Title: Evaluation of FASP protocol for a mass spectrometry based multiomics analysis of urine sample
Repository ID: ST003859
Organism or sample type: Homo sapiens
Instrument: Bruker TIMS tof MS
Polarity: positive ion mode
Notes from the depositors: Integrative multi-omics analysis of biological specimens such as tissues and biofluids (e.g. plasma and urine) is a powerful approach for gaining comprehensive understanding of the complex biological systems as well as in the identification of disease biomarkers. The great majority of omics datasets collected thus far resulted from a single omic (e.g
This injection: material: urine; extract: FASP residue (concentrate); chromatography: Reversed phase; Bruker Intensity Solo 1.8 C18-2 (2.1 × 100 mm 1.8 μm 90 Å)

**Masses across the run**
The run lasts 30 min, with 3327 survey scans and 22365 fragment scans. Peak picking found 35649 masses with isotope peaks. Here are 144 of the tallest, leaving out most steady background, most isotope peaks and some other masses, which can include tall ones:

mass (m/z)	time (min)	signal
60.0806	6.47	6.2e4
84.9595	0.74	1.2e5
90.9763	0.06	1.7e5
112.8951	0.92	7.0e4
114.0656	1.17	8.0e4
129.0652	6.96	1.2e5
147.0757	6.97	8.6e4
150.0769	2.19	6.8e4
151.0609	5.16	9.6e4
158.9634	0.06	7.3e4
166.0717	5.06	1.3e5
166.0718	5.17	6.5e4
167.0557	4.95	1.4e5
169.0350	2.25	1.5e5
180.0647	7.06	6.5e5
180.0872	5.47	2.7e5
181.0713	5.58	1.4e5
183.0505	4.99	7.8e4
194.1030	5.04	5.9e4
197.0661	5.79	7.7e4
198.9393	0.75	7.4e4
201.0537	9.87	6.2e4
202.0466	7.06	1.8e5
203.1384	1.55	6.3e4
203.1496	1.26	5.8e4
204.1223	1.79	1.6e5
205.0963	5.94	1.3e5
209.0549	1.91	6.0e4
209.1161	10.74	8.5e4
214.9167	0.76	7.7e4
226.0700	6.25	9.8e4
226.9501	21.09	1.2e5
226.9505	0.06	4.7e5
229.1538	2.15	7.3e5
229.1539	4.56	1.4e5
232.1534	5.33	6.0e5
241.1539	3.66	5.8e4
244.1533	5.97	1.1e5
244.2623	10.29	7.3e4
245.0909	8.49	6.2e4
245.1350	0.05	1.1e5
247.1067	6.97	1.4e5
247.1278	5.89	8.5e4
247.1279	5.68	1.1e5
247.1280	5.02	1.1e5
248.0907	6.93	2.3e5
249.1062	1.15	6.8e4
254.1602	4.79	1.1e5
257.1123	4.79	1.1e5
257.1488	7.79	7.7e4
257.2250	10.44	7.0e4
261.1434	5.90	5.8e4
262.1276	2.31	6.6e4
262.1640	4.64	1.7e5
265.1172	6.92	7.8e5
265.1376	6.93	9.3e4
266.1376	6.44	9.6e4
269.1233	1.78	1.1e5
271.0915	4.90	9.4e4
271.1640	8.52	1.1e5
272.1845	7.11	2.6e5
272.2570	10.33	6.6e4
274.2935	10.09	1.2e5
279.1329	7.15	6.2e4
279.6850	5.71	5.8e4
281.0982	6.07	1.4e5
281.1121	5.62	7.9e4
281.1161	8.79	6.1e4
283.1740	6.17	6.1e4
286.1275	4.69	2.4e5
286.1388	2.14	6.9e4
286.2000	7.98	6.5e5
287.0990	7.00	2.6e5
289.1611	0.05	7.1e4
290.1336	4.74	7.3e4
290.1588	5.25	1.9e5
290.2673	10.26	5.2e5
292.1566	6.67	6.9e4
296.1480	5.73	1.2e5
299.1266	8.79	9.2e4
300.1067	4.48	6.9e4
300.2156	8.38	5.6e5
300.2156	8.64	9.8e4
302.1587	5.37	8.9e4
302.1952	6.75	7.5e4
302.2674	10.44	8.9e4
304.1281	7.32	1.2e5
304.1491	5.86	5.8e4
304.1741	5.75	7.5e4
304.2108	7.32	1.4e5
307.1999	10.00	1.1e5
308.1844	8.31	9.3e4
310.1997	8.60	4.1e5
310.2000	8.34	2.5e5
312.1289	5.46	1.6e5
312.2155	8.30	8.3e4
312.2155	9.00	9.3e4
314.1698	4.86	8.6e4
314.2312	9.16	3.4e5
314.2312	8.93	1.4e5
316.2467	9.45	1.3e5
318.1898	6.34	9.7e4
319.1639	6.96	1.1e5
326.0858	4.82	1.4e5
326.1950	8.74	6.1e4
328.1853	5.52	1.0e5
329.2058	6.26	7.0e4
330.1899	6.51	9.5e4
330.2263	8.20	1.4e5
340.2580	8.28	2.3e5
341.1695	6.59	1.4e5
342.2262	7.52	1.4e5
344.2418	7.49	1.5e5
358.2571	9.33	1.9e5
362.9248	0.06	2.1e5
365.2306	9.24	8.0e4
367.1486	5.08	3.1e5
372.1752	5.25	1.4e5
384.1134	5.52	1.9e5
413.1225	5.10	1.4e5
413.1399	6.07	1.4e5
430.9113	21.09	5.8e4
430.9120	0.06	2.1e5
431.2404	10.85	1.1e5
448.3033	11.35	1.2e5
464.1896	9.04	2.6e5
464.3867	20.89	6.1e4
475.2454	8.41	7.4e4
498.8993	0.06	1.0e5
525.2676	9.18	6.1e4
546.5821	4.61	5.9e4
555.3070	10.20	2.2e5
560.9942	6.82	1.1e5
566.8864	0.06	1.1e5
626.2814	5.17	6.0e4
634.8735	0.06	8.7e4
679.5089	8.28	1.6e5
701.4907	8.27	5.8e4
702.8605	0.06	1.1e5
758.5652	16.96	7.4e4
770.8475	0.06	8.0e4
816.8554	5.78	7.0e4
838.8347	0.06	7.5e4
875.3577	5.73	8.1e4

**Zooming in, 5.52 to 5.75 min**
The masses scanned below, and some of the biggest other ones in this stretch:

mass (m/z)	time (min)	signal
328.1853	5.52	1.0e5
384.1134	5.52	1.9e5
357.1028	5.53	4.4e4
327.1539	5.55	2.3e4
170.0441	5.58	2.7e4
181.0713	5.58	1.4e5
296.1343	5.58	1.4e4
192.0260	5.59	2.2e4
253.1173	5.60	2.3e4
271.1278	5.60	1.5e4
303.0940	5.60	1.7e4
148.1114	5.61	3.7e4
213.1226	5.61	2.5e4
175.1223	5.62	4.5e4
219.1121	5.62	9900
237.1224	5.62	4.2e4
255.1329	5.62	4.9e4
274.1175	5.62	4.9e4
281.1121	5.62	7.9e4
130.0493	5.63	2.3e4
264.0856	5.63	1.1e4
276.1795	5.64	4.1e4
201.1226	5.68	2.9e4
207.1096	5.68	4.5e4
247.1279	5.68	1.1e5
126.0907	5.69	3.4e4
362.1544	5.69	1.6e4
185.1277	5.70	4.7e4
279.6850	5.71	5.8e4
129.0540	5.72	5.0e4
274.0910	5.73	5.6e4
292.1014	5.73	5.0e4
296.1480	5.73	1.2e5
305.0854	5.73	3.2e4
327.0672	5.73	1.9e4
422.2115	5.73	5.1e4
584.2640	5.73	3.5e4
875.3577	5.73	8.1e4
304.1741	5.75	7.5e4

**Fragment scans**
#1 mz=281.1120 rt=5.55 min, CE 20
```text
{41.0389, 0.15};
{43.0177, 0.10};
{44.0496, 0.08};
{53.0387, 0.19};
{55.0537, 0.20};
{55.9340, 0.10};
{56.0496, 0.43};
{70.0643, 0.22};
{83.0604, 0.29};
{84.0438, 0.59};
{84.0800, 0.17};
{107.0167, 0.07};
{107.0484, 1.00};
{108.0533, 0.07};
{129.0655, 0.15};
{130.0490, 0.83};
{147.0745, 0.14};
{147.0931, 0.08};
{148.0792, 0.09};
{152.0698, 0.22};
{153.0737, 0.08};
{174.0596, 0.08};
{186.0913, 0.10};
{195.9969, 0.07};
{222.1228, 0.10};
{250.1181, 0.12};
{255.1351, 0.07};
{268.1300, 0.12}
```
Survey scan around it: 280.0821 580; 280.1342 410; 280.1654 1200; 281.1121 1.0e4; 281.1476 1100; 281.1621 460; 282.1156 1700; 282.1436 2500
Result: C13H17N2O5+; most likely C13H16N2O5 as [M+H]+. No structure assigned. Likely class: Carboxylic acids and derivatives.
Possible structures for C13H16N2O5 [M+H]+ (probability):
  3-hydroxyphenylacetoylglutamine, NC(=O)CCC(NC(=O)Cc1cccc(O)c1)C(=O)O, p=0.15
  NC(=O)CCC(NC(=O)Cc1ccc(O)cc1)C(=O)O (in silico), p=0.12
  not listed, p=0.73
Peak assignments:
  41.0389: C3H5+
  43.0177: C2H3O+
  44.0496: C2H6N+
  53.0387: C4H5+
  55.0537: C4H7+
  56.0496: C3H6N+
  70.0643: C4H8N+
  83.0604: C4H7N2+
  84.0438: C4H6NO+
  84.0800: C5H10N+
  107.0484: C7H7O+
  129.0655: C5H9N2O2+
  130.0490: C5H8NO3+
  152.0698: C8H10NO2+
  186.0913: C12H12NO+ (loss of CH5NO4)

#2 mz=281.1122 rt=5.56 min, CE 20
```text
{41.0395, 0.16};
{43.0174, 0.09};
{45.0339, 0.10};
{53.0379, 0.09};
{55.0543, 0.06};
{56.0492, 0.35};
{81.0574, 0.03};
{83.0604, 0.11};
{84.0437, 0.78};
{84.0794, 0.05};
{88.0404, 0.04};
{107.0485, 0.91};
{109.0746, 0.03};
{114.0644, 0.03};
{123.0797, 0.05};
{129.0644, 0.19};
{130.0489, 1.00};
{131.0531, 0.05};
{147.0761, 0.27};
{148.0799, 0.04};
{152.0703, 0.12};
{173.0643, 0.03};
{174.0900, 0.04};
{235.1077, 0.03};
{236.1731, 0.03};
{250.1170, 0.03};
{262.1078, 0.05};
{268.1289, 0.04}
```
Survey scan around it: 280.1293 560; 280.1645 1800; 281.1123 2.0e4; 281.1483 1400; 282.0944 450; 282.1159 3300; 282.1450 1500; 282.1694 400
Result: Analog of Phenylacetylglutamine (NC(=O)CCC(NC(=O)Cc1ccccc1)C(=O)O); mass difference +15.9949, +O. Formula C13H16N2O5, [M+H]+. The formula is firmer than the structure.
Peak assignments:
  56.0492: C3H6N+
  83.0604: C4H7N2+
  84.0437: C4H6NO+
  107.0485: C7H7O+
  129.0644: C5H9N2O2+
  130.0489: C5H8NO3+
  152.0703: C8H10NO2+

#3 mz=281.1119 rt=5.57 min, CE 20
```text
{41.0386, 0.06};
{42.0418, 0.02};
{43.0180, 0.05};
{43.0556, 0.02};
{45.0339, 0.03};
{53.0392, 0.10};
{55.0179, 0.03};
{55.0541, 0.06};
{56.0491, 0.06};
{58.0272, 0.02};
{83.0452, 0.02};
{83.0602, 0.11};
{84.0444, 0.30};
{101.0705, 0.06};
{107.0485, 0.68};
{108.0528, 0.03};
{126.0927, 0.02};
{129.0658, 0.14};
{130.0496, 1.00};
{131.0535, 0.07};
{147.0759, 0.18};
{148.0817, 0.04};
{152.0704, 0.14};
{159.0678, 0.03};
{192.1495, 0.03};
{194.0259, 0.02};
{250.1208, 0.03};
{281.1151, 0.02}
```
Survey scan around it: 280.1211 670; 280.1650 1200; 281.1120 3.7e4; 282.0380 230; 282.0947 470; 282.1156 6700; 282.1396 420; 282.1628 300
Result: Level 3: related to the [M+H]+ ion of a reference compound, NC(=O)CCC(NC(=O)CCc1ccccc1)C(=O)O, with +O -CH2 (+1.9793 Da). Ion C13H17N2O5+, neutral C13H16N2O5. The link is tentative.
Peak assignments:
  83.0602: C4H7N2+
  84.0444: C4H6NO+
  101.0705: C4H9N2O+
  107.0485: C7H7O+
  129.0658: C5H9N2O2+
  130.0496: C5H8NO3+
  147.0759: C5H11N2O3+
  152.0704: C8H10NO2+
  281.1151: C13H17N2O5+ (precursor)

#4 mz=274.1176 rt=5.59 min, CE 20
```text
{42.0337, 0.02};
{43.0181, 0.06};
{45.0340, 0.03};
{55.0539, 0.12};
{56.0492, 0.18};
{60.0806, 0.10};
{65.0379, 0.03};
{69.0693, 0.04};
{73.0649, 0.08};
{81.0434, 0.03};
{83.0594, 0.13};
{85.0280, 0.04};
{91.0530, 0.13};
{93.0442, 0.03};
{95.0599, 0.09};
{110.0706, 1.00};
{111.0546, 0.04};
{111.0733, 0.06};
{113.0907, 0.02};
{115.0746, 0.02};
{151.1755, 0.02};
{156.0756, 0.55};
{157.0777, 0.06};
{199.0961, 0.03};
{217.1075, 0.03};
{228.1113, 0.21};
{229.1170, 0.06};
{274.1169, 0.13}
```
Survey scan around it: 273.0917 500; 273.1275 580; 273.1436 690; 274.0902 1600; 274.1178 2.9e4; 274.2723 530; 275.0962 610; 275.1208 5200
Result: Level 3: C14H15N3O3 | [M+H]+ | O=C(Cc1ccccc1)NC(Cc1cnc[nH]1)C(=O)O or isomer.
Peak assignments:
  83.0594: C4H7N2+
  91.0530: C7H7+
  93.0442: C5H5N2+
  95.0599: C5H7N2+
  110.0706: C5H8N3+
  156.0756: C6H10N3O2+
  228.1113: C13H14N3O+ (loss of CH2O2)
  274.1169: C14H16N3O3+ (precursor)

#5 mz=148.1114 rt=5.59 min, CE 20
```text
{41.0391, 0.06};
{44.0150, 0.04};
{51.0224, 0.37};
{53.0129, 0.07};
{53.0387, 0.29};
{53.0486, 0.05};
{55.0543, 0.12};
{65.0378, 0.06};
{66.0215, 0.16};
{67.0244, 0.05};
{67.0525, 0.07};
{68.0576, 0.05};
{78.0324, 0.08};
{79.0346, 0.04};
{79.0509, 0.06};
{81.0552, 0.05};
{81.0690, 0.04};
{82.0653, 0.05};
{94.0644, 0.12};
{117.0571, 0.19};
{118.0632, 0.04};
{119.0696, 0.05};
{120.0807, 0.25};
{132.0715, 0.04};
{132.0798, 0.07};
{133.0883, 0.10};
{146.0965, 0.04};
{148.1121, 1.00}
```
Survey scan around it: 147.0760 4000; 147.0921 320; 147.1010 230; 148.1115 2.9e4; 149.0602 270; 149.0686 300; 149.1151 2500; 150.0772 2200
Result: The ion is C10H14N+.
Possible structures for C10H13N [M+H]+ (probability):
  N-methyl-1,2,3,4-tetrahydroquinoline, CN1CCCc2ccccc21, p=0.19
  4-azapentacyclo[5.4.0.02,6.03,10.05,9]undecane, C1C2C3CC4C1C1C2NC3C41, p=0.13
  3,7-dimethylocta-2,4,6-trienenitrile, CC(C)=CC=CC(C)=CC#N, p=0.09
  not listed, p=0.59
Peak assignments:
  41.0391: C3H5+
  51.0224: C4H3+ (loss of C6H11N)
  53.0387: C4H5+ (loss of C6H9N)
  55.0543: C4H7+ (loss of C6H7N)
  65.0378: C5H5+ (loss of C5H9N)
  81.0690: C6H9+ (loss of C4H5N)
  82.0653: C5H8N+ (loss of C5H6)
  94.0644: C6H8N+ (loss of C4H6)
  120.0807: C8H10N+ (loss of C2H4)
  132.0798: C9H10N+ (loss of CH4)
  148.1121: C10H14N+ (precursor)

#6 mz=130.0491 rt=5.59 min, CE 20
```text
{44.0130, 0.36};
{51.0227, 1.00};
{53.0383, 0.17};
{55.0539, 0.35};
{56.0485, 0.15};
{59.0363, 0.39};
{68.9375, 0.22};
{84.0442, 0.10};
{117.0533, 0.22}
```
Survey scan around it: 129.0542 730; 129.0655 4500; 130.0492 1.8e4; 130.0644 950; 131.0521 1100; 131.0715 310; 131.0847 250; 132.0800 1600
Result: The ion is C5H8NO3+.
Peak assignments:
  44.0130: CH2NO+ (loss of C4H6O2)
  51.0227: C4H3+ (loss of CH5NO3)
  53.0383: C4H5+ (loss of CH3NO3)
  55.0539: C4H7+ (loss of CHNO3)
  56.0485: C3H6N+ (loss of C2H2O3)
  84.0442: C4H6NO+ (loss of CH2O2)

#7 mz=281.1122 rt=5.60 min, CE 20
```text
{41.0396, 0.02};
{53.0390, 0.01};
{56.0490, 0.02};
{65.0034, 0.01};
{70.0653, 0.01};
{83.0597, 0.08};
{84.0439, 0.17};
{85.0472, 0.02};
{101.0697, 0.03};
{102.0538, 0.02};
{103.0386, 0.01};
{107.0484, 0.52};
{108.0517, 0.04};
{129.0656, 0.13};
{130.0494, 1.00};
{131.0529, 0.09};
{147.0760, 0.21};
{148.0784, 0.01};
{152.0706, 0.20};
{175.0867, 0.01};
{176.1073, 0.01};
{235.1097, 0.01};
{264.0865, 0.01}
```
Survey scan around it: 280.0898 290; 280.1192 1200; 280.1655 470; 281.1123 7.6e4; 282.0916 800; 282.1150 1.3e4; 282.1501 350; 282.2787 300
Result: Level 3: related to the [M+H]+ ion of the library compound, NC(=O)CCC(NC(=O)CCc1ccccc1)C(=O)O, with +O -CH2 (+1.9793 Da). So [M+H]+ of C13H16N2O5.
Peak assignments:
  83.0597: C4H7N2+
  84.0439: C4H6NO+
  101.0697: C4H9N2O+
  102.0538: C4H8NO2+
  107.0484: C7H7O+
  129.0656: C5H9N2O2+
  130.0494: C5H8NO3+
  147.0760: C5H11N2O3+
  152.0706: C8H10NO2+
  264.0865: C13H14NO5+ (loss of NH3)

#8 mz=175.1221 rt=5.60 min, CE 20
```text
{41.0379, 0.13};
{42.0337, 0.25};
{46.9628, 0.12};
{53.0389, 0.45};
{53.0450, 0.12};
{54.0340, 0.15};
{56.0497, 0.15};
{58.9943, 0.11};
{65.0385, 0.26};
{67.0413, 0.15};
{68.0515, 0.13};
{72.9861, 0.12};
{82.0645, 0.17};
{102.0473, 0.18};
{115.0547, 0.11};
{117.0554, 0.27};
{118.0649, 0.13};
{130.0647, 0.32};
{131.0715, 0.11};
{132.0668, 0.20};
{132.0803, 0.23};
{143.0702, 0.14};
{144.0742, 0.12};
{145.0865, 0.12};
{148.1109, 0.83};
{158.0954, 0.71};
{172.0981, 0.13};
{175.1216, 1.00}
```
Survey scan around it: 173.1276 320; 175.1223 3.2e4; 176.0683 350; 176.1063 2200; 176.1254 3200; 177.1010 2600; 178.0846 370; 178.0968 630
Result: Tentative composition C11H15N2+.
Peak assignments:
  41.0379: C3H5+
  42.0337: C2H4N+
  53.0389: C4H5+
  54.0340: C3H4N+
  56.0497: C3H6N+
  65.0385: C5H5+
  82.0645: C5H8N+ (loss of C6H7N)
  115.0547: C9H7+ (loss of C2H8N2)
  118.0649: C8H8N+ (loss of C3H7N)
  130.0647: C9H8N+ (loss of C2H7N)
  131.0715: C9H9N+•
  132.0668: C8H8N2+•
  132.0803: C9H10N+ (loss of C2H5N)
  148.1109: C10H14N+ (loss of HCN)
  158.0954: C11H12N+ (loss of NH3)
  175.1216: C11H15N2+ (precursor)

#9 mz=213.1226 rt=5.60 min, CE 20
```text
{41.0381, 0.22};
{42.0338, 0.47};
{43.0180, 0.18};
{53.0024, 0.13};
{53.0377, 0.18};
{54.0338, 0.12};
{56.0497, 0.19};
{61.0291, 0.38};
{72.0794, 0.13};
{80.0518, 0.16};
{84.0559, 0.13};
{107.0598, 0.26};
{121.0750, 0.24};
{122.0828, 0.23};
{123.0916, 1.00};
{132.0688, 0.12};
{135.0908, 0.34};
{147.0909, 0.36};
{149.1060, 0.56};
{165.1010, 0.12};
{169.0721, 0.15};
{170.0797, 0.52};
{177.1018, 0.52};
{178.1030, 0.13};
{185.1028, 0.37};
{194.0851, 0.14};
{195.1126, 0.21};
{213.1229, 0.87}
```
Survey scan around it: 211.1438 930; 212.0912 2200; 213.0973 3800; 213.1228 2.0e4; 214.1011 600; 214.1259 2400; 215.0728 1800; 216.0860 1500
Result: Tentative composition C10H17N2O3+.
Peak assignments:
  41.0381: C3H5+
  42.0338: C2H4N+
  43.0180: C2H3O+
  53.0024: C3HO+
  53.0377: C4H5+
  54.0338: C3H4N+
  56.0497: C3H6N+
  61.0291: C2H5O2+
  107.0598: C6H7N2+
  121.0750: C7H9N2+ (loss of C3H8O3)
  122.0828: C7H10N2+•
  123.0916: C7H11N2+ (loss of C3H6O3)
  135.0908: C8H11N2+ (loss of C2H6O3)
  147.0909: C9H11N2+
  149.1060: C9H13N2+ (loss of CH2O2 + H2O)
  165.1010: C9H13N2O+ (loss of CH4O2)
  169.0721: C8H11NO3+•
  170.0797: C8H12NO3+ (loss of C2H5N)
  177.1018: C10H13N2O+ (loss of 2 H2O)
  195.1126: C10H15N2O2+ (loss of H2O)
  213.1229: C10H17N2O3+ (precursor)

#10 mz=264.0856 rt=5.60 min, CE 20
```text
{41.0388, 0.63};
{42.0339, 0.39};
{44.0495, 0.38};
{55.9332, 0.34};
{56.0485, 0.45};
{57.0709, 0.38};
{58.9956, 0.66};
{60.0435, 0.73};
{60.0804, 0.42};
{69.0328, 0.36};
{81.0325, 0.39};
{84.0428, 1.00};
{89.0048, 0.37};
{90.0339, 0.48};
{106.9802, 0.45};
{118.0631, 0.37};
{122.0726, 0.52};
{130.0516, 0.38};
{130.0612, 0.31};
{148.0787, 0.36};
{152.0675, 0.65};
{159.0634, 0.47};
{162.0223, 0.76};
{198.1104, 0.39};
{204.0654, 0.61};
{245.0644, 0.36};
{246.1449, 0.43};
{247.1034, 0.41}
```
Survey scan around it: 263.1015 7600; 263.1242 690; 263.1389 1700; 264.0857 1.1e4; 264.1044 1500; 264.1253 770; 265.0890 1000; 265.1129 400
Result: The ion is C13H14NO5+. This ion alone may not settle the call.

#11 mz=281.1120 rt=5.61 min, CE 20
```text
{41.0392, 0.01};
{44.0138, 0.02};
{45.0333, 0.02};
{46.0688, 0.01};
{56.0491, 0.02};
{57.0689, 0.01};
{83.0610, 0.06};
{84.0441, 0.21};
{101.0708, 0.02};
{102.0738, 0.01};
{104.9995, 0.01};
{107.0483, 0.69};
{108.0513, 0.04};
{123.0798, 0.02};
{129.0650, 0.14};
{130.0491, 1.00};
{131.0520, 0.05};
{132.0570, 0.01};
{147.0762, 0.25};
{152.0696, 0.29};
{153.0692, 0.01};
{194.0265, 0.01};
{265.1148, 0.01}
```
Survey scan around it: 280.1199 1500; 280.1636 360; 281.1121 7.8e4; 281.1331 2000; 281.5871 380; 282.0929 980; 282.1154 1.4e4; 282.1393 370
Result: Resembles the [M+H]+ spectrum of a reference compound (NC(=O)CCC(NC(=O)CCc1ccccc1)C(=O)O, m/z 279.1339); the precursor differs by +O -CH2. Formula C13H16N2O5, [M+H]+.
Peak assignments:
  83.0610: C4H7N2+
  84.0441: C4H6NO+
  101.0708: C4H9N2O+
  107.0483: C7H7O+
  129.0650: C5H9N2O2+
  130.0491: C5H8NO3+
  147.0762: C5H11N2O3+
  152.0696: C8H10NO2+

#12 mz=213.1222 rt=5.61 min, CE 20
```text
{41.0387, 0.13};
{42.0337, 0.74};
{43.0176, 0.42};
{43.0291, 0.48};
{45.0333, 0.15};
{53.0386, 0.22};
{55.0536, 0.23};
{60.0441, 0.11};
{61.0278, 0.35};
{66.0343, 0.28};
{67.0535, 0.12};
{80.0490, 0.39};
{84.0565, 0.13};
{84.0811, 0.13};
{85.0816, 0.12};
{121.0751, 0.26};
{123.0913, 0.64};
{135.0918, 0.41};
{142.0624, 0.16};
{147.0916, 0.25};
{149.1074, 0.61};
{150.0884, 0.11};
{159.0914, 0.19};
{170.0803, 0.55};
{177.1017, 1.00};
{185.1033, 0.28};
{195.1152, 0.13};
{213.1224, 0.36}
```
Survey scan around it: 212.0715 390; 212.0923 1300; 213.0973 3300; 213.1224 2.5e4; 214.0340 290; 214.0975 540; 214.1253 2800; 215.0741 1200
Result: Tentative composition C10H17N2O3+.
Peak assignments:
  41.0387: C3H5+
  42.0337: C2H4N+
  43.0176: C2H3O+
  53.0386: C4H5+
  55.0536: C4H7+
  60.0441: C2H6NO+
  61.0278: C2H5O2+
  66.0343: C4H4N+
  67.0535: C5H7+
  80.0490: C5H6N+
  84.0811: C5H10N+
  121.0751: C7H9N2+ (loss of C3H8O3)
  123.0913: C7H11N2+ (loss of C3H6O3)
  135.0918: C8H11N2+ (loss of C2H6O3)
  147.0916: C9H11N2+
  149.1074: C9H13N2+ (loss of CH2O2 + H2O)
  159.0914: C10H11N2+ (loss of 3 H2O)
  170.0803: C8H12NO3+ (loss of C2H5N)
  177.1017: C10H13N2O+ (loss of 2 H2O)
  213.1224: C10H17N2O3+ (precursor)

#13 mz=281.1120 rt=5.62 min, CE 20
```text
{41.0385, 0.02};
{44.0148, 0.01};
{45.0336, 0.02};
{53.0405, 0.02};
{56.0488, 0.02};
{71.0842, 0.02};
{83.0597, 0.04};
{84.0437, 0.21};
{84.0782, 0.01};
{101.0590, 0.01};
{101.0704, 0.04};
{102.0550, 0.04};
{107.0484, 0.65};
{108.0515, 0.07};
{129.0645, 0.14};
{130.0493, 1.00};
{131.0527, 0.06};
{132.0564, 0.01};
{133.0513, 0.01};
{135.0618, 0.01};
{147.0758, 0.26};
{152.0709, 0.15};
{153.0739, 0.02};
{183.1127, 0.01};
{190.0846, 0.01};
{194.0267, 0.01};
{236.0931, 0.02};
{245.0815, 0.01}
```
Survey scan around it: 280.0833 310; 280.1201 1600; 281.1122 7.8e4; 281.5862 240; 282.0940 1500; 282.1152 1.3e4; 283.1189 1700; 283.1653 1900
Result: Level 3: related to the [M+H]+ ion of a known compound, NC(=O)CCC(NC(=O)CCc1ccccc1)C(=O)O, with +O -CH2 (+1.9793 Da). Ion C13H17N2O5+, neutral C13H16N2O5. Treat the relationship as a lead only.
Peak assignments:
  83.0597: C4H7N2+
  84.0437: C4H6NO+
  101.0704: C4H9N2O+
  102.0550: C4H8NO2+
  107.0484: C7H7O+
  129.0645: C5H9N2O2+
  130.0493: C5H8NO3+
  147.0758: C5H11N2O3+
  152.0709: C8H10NO2+

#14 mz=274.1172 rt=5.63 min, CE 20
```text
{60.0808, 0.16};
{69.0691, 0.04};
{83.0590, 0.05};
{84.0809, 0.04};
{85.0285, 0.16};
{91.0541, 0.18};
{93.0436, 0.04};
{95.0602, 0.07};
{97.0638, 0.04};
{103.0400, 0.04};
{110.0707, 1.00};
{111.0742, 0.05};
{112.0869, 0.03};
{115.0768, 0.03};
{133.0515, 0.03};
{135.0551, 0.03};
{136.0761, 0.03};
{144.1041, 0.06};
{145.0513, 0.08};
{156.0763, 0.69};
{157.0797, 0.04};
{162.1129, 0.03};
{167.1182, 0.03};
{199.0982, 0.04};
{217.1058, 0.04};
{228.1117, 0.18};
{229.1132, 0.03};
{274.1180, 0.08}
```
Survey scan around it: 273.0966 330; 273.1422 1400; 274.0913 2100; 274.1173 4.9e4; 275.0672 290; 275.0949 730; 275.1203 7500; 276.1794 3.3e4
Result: C14H15N3O3, [M+H]+: c1ccccc1CC(=O)NC(Cc1cnc[nH]1)C(=O)O or an isomer (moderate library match).
Peak assignments:
  91.0541: C7H7+
  93.0436: C5H5N2+
  95.0602: C5H7N2+
  110.0707: C5H8N3+
  112.0869: C5H10N3+
  156.0763: C6H10N3O2+
  228.1117: C13H14N3O+ (loss of CH2O2)
  274.1180: C14H16N3O3+ (precursor)

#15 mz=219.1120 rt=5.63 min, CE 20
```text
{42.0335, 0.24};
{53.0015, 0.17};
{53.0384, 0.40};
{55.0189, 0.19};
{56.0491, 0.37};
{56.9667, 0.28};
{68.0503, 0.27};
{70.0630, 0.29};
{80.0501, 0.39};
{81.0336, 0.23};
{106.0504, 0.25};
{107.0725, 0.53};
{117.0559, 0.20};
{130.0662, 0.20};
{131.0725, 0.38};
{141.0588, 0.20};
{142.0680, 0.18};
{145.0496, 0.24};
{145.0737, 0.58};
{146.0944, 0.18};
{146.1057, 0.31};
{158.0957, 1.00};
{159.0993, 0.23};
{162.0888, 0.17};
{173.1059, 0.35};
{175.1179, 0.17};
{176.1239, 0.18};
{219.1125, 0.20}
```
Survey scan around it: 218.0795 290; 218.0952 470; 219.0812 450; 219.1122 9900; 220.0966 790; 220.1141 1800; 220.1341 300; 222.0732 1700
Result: Tentative composition C12H15N2O2+.

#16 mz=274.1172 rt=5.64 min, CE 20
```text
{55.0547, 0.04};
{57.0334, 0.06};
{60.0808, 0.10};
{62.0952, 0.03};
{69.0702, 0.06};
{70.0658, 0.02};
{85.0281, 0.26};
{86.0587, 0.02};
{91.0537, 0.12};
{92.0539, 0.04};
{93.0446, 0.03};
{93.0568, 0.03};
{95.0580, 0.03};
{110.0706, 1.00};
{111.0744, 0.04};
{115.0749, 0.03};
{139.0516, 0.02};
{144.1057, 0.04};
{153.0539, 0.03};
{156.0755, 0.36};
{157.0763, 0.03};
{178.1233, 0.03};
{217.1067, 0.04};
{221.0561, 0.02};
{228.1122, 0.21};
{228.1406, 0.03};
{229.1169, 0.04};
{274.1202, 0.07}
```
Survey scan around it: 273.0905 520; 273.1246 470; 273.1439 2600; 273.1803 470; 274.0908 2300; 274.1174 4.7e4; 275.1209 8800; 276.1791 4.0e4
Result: Tentatively O=C(Cc1ccccc1)NC(Cc1cnc[nH]1)C(=O)O or a related isomer (C14H15N3O3, [M+H]+). Likely class: Carboxylic acids and derivatives.
Possible structures for C14H15N3O3 [M+H]+ (probability):
  O=C(Cc1ccccc1)NC(Cc1cnc[nH]1)C(=O)O, p=0.50
  not listed, p=0.50
Peak assignments:
  57.0334: C3H5O+
  60.0808: C3H10N+
  69.0702: C5H9+
  85.0281: C4H5O2+
  91.0537: C7H7+
  110.0706: C5H8N3+
  156.0755: C6H10N3O2+
  228.1122: C13H14N3O+ (loss of CH2O2)
  274.1202: C14H16N3O3+ (precursor)

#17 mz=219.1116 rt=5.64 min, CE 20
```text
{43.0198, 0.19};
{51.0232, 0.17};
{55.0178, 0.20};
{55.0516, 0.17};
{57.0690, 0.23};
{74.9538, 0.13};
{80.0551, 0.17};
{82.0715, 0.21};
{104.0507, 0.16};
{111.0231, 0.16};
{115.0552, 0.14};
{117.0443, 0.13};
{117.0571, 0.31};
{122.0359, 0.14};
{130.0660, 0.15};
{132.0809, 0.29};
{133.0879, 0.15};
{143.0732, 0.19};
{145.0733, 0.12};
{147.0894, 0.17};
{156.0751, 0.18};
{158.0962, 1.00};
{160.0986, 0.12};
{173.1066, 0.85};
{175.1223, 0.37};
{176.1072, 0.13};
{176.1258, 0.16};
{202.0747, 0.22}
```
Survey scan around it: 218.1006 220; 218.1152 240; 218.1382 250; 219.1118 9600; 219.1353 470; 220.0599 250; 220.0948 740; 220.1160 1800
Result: The ion is C12H15N2O2+.
Possible structures for C12H14N2O2 [M+H]+ (probability):
  1-Methyltryptophan, Cn1cc(CC(N)C(=O)O)c2ccccc21, p=0.09
  5-Methyl-DL-tryptophan, Cc1ccc2[nH]cc(CC(N)C(=O)O)c2c1, p=0.05
  alpha-Methyl-DL-tryptophan, CC(N)(Cc1c[nH]c2ccccc12)C(=O)O, p=0.04
  not listed, p=0.82
Peak assignments:
  51.0232: C4H3+
  55.0178: C3H3O+
  57.0690: C4H9+
  117.0443: C7H5N2+
  117.0571: C8H7N+•
  122.0359: C7H6O2+•
  132.0809: C9H10N+ (loss of C3H5NO2)
  143.0732: C10H9N+•
  158.0962: C11H12N+ (loss of CH3NO2)
  173.1066: C11H13N2+ (loss of CH2O2)
  175.1223: C11H15N2+ (loss of CO2)
  176.1072: C11H14NO+ (loss of HNCO)

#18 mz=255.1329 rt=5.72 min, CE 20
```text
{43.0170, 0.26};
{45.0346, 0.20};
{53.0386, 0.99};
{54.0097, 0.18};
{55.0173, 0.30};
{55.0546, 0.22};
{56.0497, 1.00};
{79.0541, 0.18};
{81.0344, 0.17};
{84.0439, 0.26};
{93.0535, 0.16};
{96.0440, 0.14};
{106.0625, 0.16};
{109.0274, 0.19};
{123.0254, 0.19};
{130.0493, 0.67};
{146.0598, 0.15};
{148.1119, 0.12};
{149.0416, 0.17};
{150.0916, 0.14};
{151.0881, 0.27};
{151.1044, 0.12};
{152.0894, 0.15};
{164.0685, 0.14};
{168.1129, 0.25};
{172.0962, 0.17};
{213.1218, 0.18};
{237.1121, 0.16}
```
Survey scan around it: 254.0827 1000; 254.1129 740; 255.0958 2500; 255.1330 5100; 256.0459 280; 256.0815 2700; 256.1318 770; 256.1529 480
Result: Tentative composition C12H19N2O4+. This ion alone may not settle the call.
Peak assignments:
  43.0170: C2H3O+
  53.0386: C4H5+
  55.0173: C3H3O+
  55.0546: C4H7+
  56.0497: C3H6N+
  79.0541: C6H7+
  84.0439: C4H6NO+
  93.0535: C3H9O3+
  96.0440: C5H6NO+
  109.0274: C6H5O2+
  130.0493: C5H8NO3+
  146.0598: C9H8NO+
  148.1119: C10H14N+
  150.0916: C9H12NO+
  172.0962: C8H14NO3+ (loss of C4H5NO)
  213.1218: C10H17N2O3+ (loss of C2H2O)

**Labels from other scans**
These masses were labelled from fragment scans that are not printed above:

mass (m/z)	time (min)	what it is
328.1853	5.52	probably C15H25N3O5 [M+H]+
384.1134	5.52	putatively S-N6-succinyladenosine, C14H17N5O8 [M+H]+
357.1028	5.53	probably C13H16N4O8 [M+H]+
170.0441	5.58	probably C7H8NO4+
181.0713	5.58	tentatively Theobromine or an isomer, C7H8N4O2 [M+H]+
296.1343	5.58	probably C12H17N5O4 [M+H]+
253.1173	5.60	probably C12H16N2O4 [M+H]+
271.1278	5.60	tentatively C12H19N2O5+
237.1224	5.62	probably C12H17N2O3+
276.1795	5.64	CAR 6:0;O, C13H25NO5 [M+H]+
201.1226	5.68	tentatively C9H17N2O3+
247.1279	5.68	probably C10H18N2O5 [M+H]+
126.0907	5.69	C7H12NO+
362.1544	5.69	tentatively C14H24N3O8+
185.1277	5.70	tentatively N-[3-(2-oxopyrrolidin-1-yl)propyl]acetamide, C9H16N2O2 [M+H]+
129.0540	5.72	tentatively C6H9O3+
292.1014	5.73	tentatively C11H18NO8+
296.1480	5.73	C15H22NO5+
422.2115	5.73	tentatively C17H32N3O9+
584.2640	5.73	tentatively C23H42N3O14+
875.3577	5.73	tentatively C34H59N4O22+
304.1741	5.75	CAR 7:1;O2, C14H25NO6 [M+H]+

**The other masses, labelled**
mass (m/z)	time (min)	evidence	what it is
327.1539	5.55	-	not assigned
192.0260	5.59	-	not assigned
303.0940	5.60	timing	probably [M+Na]+ of the molecule that gives 281.1121 (C13H16N2O5)
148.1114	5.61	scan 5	C10H14N+
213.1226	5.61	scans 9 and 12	tentatively C10H17N2O3+
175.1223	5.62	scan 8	tentatively C11H15N2+
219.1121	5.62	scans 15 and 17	tentatively C12H15N2O2+
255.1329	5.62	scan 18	tentatively C12H19N2O4+
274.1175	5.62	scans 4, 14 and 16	tentatively O=C(Cc1ccccc1)NC(Cc1cnc[nH]1)C(=O)O or an isomer, C14H15N3O3 [M+H]+
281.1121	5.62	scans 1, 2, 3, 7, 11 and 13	probably C13H16N2O5 [M+H]+
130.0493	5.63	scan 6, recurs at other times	C5H8NO3+ (perhaps background, or a peak's tail)
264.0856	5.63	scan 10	probably C13H14NO5+
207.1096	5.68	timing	probably [M+Na]+ of the molecule that gives 185.1277 (tentatively N-[3-(2-oxopyrrolidin-1-yl)propyl]acetamide)
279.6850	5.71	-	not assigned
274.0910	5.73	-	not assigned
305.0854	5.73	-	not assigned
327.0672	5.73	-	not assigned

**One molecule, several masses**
- At 5.62 min, 2 masses probably come from one molecule, C13H16N2O5: 281.1121 [M+H]+ and 303.0940 [M+Na]+.
- At 5.70 min, 2 masses probably come from one molecule, tentatively N-[3-(2-oxopyrrolidin-1-yl)propyl]acetamide (C9H16N2O2): 185.1277 [M+H]+ and 207.1096 [M+Na]+.